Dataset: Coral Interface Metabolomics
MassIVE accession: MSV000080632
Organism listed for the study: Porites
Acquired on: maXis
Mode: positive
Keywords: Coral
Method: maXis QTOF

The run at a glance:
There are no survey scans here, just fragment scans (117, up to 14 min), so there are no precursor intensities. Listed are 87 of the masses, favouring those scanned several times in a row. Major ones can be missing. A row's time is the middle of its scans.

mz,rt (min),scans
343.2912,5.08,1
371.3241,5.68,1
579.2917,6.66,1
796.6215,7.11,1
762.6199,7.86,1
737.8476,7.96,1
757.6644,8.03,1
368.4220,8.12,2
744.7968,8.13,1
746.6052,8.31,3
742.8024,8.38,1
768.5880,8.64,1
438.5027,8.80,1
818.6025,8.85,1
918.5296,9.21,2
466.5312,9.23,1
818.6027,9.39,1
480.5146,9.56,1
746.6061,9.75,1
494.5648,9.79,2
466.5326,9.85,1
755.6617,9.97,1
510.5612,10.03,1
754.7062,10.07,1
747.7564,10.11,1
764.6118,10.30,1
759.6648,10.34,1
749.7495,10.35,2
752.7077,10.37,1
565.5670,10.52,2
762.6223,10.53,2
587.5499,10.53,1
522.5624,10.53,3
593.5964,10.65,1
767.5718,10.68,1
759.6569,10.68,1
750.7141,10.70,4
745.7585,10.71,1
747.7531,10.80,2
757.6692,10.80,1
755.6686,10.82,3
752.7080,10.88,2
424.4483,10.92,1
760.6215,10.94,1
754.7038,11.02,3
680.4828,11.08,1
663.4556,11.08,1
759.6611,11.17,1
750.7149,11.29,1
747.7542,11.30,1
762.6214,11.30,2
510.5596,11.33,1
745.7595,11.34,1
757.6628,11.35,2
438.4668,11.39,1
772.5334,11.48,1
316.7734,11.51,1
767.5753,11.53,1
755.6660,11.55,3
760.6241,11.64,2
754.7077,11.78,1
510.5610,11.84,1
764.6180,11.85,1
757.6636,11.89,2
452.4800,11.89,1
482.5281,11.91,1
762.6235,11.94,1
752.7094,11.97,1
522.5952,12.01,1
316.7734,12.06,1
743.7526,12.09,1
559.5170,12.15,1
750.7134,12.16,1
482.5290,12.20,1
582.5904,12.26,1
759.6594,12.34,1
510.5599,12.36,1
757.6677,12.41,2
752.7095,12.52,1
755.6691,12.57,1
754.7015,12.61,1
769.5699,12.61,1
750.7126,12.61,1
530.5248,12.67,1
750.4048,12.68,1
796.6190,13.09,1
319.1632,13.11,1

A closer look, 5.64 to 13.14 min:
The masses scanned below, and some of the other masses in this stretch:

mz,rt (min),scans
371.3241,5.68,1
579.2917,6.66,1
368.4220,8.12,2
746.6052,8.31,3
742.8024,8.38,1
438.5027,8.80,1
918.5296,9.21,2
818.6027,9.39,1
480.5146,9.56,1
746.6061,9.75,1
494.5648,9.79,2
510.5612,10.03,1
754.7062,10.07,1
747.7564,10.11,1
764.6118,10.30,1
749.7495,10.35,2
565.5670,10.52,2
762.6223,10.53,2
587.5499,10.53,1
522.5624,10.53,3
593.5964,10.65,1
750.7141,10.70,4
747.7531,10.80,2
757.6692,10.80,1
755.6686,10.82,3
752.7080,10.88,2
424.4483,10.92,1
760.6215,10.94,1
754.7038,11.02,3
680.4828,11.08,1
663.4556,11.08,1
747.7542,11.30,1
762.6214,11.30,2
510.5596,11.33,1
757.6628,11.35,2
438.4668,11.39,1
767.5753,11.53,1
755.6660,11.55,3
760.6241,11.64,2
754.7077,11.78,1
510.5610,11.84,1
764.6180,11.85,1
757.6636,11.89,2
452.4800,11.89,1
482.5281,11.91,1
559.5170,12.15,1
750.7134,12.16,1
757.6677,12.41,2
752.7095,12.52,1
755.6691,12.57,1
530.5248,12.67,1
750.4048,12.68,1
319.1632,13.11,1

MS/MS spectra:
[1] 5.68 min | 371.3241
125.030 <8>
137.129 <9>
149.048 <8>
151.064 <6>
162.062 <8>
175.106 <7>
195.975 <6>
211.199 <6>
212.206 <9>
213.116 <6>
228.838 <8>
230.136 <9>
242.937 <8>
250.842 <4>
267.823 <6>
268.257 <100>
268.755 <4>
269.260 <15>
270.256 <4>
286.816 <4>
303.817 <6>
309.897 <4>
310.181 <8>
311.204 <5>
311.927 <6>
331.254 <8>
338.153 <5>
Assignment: The ion is C21H43N2O3+. This scan alone may not settle the call. Much of the strong signal is not assigned to this ion.

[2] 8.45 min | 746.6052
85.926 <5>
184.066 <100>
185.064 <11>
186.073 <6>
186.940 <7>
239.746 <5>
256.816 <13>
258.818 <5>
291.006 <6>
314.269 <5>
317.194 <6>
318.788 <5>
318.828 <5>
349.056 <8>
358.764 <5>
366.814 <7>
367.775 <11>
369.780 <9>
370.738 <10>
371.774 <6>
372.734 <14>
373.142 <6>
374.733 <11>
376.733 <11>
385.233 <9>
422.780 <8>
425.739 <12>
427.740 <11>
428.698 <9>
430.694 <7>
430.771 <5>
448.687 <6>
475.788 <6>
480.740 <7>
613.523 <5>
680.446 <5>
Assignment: Best ion formula, uncertain: C42H85NO7P+.

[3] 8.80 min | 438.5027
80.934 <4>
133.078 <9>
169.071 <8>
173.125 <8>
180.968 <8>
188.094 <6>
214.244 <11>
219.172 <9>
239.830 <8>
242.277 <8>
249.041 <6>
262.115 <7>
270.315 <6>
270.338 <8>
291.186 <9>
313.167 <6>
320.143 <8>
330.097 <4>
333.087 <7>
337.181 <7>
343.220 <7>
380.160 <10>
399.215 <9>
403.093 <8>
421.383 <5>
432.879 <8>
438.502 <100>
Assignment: Best ion formula, uncertain: C30H64N+. This scan alone may not settle the call.

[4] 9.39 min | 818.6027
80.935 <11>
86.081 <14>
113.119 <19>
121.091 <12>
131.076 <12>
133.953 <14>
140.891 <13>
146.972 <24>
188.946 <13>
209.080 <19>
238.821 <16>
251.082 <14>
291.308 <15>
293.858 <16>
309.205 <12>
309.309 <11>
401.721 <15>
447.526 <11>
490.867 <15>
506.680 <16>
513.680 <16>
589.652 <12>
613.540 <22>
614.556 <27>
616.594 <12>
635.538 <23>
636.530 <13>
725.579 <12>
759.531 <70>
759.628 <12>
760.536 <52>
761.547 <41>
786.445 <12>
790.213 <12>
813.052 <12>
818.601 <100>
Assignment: Best ion formula, uncertain: C46H86NNaO7P+. Estimated probability 0.58.
Assigned peaks: 818.601 precursor | 761.547 C43H79NaO7P+ | 760.536 C43H78NaO7P+• | 759.531 C43H77NaO7P+ | 725.579 C41H83NaO6P+ | 251.082 C11H17NaO3P+ | 209.080 C9H14NaO4+ | 188.946 C4NO6P+• | 146.972 C3H2NO4P+•

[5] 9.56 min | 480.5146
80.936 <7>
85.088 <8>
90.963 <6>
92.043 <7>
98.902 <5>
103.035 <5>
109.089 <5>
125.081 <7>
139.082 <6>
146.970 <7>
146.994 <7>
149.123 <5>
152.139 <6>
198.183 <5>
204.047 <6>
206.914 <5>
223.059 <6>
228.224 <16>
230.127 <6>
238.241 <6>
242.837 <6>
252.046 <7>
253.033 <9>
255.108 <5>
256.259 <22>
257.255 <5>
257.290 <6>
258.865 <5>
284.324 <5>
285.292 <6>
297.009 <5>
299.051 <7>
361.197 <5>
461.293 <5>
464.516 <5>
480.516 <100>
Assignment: Best ion formula, uncertain: C32H66NO+. This scan alone may not settle the call.

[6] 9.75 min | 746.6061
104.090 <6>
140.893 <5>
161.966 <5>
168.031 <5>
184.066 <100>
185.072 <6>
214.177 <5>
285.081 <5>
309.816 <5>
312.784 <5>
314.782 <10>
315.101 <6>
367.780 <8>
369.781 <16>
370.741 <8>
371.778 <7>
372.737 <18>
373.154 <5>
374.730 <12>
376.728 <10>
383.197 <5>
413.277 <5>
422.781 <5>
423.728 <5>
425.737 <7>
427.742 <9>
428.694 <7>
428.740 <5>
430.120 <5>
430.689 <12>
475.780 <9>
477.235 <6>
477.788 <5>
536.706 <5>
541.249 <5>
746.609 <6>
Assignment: Best ion formula, uncertain: C42H85NO7P+. Estimated probability 0.59.
Assigned peaks: 746.609 precursor | 383.197 C20H32O5P+

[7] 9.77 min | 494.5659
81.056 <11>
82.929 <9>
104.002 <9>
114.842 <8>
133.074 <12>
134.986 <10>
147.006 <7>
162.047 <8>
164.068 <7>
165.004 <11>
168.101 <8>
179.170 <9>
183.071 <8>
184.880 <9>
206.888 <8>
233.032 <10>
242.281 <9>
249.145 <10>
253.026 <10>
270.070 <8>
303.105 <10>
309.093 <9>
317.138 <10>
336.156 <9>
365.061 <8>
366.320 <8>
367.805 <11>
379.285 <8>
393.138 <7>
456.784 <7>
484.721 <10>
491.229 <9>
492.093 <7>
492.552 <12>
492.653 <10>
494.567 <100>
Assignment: Best ion formula, uncertain: C34H72N+.

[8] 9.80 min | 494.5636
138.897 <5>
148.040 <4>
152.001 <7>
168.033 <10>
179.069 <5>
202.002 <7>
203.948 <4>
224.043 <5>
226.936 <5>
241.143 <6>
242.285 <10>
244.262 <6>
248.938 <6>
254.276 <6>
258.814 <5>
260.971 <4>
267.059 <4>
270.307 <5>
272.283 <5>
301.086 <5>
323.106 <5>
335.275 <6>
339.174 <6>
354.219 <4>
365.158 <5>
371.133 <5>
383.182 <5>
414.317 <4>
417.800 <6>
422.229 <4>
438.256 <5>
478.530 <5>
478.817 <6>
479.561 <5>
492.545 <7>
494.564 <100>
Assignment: Best ion formula, uncertain: C34H72N+. This scan alone may not settle the call.

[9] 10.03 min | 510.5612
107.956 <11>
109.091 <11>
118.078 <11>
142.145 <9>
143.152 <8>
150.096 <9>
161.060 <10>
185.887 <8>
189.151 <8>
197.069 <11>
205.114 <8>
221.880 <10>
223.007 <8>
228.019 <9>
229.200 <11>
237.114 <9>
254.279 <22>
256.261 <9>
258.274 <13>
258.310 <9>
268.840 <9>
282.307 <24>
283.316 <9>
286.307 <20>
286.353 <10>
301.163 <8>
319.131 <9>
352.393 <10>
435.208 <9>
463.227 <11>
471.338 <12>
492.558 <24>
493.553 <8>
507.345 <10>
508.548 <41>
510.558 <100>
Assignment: Best ion formula, uncertain: C34H72NO+. This scan alone may not settle the call.

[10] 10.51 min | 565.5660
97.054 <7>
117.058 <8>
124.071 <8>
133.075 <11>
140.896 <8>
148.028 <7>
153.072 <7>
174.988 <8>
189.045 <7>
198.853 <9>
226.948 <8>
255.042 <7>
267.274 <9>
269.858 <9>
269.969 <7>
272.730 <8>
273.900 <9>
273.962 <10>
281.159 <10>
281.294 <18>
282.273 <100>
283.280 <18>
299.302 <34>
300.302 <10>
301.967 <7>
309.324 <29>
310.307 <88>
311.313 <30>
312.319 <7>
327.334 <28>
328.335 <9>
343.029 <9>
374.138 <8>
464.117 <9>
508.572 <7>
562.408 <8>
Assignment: Best ion formula, uncertain: C36H73N2O2+. Much of the strong signal is not assigned to this ion.

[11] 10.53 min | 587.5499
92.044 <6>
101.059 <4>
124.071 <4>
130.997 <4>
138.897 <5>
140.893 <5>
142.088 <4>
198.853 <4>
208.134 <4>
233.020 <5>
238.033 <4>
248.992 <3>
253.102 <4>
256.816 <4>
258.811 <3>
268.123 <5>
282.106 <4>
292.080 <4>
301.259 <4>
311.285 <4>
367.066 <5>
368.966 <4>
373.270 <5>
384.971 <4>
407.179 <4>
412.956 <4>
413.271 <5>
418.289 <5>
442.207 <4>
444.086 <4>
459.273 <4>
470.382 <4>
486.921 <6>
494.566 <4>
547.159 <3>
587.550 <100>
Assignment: Best ion formula, uncertain: C36H72N2NaO2+. Another ion of the same compound would help confirm this.

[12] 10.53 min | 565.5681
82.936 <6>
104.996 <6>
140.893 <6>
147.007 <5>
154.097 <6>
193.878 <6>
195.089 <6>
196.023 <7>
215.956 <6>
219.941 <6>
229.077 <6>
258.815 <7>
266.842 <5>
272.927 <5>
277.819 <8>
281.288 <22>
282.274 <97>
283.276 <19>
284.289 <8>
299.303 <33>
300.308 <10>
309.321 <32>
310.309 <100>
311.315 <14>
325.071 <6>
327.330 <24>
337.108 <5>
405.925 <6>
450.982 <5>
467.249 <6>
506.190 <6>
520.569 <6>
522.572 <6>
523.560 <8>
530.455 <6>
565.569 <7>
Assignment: Best ion formula, uncertain: C36H73N2O2+. This scan alone may not settle the call. Much of the strong signal is not assigned to this ion.

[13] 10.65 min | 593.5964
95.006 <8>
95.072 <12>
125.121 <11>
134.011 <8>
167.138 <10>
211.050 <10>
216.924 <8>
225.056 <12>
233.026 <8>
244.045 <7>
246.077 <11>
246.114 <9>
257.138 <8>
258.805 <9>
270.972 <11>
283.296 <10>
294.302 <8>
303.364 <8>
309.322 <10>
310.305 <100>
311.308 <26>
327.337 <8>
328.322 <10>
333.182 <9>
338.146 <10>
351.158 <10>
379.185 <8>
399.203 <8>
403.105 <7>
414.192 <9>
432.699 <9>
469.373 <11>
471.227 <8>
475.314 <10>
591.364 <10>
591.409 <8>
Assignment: Ion C38H77N2O2+, likely [M+H]+ of C38H76N2O2; structure open. Much of the strong signal is not assigned to this ion.

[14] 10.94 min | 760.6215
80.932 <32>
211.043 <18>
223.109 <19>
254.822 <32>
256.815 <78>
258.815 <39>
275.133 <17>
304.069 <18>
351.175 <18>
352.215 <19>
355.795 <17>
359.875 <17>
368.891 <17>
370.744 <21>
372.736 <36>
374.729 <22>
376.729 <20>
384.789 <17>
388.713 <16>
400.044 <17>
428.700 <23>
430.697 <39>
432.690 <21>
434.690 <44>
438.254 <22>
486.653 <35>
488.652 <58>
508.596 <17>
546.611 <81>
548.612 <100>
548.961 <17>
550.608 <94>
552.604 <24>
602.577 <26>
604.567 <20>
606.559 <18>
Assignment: Best ion formula, uncertain: C43H87NO7P+. Much of the strong signal is not assigned to this ion.

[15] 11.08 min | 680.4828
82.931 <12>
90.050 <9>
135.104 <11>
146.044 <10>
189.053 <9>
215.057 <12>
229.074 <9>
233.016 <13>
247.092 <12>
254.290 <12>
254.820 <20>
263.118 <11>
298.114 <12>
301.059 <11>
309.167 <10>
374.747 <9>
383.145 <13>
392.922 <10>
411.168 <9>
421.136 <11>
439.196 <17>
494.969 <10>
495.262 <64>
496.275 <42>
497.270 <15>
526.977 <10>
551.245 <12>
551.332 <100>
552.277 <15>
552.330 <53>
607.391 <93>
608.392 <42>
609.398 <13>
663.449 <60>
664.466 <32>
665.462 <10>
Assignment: Best ion formula, uncertain: C42H67NO4P+. This scan alone may not settle the call.

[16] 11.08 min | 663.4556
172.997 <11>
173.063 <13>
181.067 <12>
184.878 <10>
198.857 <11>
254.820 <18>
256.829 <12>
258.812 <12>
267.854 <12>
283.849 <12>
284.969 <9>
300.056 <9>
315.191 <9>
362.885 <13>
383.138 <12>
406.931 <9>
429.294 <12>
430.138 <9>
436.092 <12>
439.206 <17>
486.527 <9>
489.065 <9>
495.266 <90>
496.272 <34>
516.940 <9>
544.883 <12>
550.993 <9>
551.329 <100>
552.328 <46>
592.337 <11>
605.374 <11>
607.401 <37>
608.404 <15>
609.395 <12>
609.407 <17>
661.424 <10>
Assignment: Best ion formula, uncertain: C42H64O4P+.

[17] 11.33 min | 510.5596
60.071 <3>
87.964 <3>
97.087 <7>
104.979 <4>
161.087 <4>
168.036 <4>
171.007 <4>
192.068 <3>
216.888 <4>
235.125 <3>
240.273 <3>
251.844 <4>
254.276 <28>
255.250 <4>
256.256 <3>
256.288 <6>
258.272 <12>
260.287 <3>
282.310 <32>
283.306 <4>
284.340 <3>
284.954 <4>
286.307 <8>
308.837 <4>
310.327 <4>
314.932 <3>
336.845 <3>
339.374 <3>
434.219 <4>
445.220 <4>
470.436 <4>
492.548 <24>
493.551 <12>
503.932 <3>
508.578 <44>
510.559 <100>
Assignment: Best ion formula, uncertain: C34H72NO+.

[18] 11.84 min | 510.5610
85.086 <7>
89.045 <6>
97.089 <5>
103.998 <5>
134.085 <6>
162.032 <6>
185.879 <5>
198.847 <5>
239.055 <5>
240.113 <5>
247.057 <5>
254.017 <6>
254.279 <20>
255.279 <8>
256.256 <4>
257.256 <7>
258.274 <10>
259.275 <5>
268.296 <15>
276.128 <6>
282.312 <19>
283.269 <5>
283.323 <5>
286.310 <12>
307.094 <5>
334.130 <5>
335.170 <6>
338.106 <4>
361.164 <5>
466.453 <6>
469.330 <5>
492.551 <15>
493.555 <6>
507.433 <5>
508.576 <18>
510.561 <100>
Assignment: Best ion formula, uncertain: C34H72NO+.

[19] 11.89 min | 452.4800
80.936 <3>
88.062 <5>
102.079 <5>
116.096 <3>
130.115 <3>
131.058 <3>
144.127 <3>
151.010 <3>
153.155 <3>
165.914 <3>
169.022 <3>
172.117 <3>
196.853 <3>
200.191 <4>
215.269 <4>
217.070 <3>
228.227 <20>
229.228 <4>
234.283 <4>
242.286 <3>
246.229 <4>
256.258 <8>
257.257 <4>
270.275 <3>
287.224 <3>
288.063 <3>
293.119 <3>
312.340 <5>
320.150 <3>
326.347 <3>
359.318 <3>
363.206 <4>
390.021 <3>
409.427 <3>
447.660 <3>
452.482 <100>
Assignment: Best ion formula, uncertain: C30H62NO+. This scan alone may not settle the call.

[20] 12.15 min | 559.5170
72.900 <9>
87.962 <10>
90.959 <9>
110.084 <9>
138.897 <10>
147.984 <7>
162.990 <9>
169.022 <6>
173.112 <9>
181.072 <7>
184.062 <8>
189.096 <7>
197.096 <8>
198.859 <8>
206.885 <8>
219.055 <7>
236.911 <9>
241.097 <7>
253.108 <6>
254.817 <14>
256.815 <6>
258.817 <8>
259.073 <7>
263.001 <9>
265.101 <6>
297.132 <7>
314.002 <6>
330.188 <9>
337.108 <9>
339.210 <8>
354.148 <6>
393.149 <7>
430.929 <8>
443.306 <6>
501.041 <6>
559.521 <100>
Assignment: Best ion formula, uncertain: C34H68N2NaO2+. Another ion of the same compound would help confirm this.

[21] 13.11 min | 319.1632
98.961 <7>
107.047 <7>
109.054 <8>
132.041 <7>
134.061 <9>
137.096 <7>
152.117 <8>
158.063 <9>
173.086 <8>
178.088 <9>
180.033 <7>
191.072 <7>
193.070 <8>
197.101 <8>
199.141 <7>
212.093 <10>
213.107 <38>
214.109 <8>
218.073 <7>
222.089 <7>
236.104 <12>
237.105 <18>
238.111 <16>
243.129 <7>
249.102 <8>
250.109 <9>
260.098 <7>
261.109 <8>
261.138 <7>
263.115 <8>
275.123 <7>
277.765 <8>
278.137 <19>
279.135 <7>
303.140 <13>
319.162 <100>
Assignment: Not annotated.

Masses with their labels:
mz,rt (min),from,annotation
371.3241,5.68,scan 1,probably C21H43N2O3+ (the spectrum may be mixed)
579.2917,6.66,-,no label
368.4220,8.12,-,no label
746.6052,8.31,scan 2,tentatively C42H85NO7P+
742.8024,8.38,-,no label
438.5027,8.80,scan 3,tentatively C30H64N+
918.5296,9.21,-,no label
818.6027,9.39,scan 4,tentatively C46H86NNaO7P+
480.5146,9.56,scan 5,tentatively C32H66NO+
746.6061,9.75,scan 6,tentatively C42H85NO7P+
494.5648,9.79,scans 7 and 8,tentatively C34H72N+
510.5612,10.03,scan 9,tentatively C34H72NO+
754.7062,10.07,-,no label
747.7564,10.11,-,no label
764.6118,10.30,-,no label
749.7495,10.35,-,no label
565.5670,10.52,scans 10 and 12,tentatively C36H73N2O2+ (the spectrum may be mixed)
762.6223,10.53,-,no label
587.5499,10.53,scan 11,tentatively C36H72N2NaO2+
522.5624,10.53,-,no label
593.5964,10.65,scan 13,probably C38H76N2O2 [M+H]+ (the spectrum may be mixed)
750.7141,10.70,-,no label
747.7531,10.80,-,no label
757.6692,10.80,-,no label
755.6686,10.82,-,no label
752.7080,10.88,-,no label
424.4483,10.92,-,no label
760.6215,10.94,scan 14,tentatively C43H87NO7P+ (the spectrum may be mixed)
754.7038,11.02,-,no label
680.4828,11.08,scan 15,tentatively C42H67NO4P+
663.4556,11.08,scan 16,tentatively C42H64O4P+
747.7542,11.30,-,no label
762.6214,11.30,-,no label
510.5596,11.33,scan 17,tentatively C34H72NO+
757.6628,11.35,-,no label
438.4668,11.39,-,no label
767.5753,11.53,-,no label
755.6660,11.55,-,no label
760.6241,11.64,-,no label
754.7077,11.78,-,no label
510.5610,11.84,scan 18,tentatively C34H72NO+
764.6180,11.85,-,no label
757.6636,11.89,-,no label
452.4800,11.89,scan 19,tentatively C30H62NO+
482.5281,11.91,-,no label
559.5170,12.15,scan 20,tentatively C34H68N2NaO2+
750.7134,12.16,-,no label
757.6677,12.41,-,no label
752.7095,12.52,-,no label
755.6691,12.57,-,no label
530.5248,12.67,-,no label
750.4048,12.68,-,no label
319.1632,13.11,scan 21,no label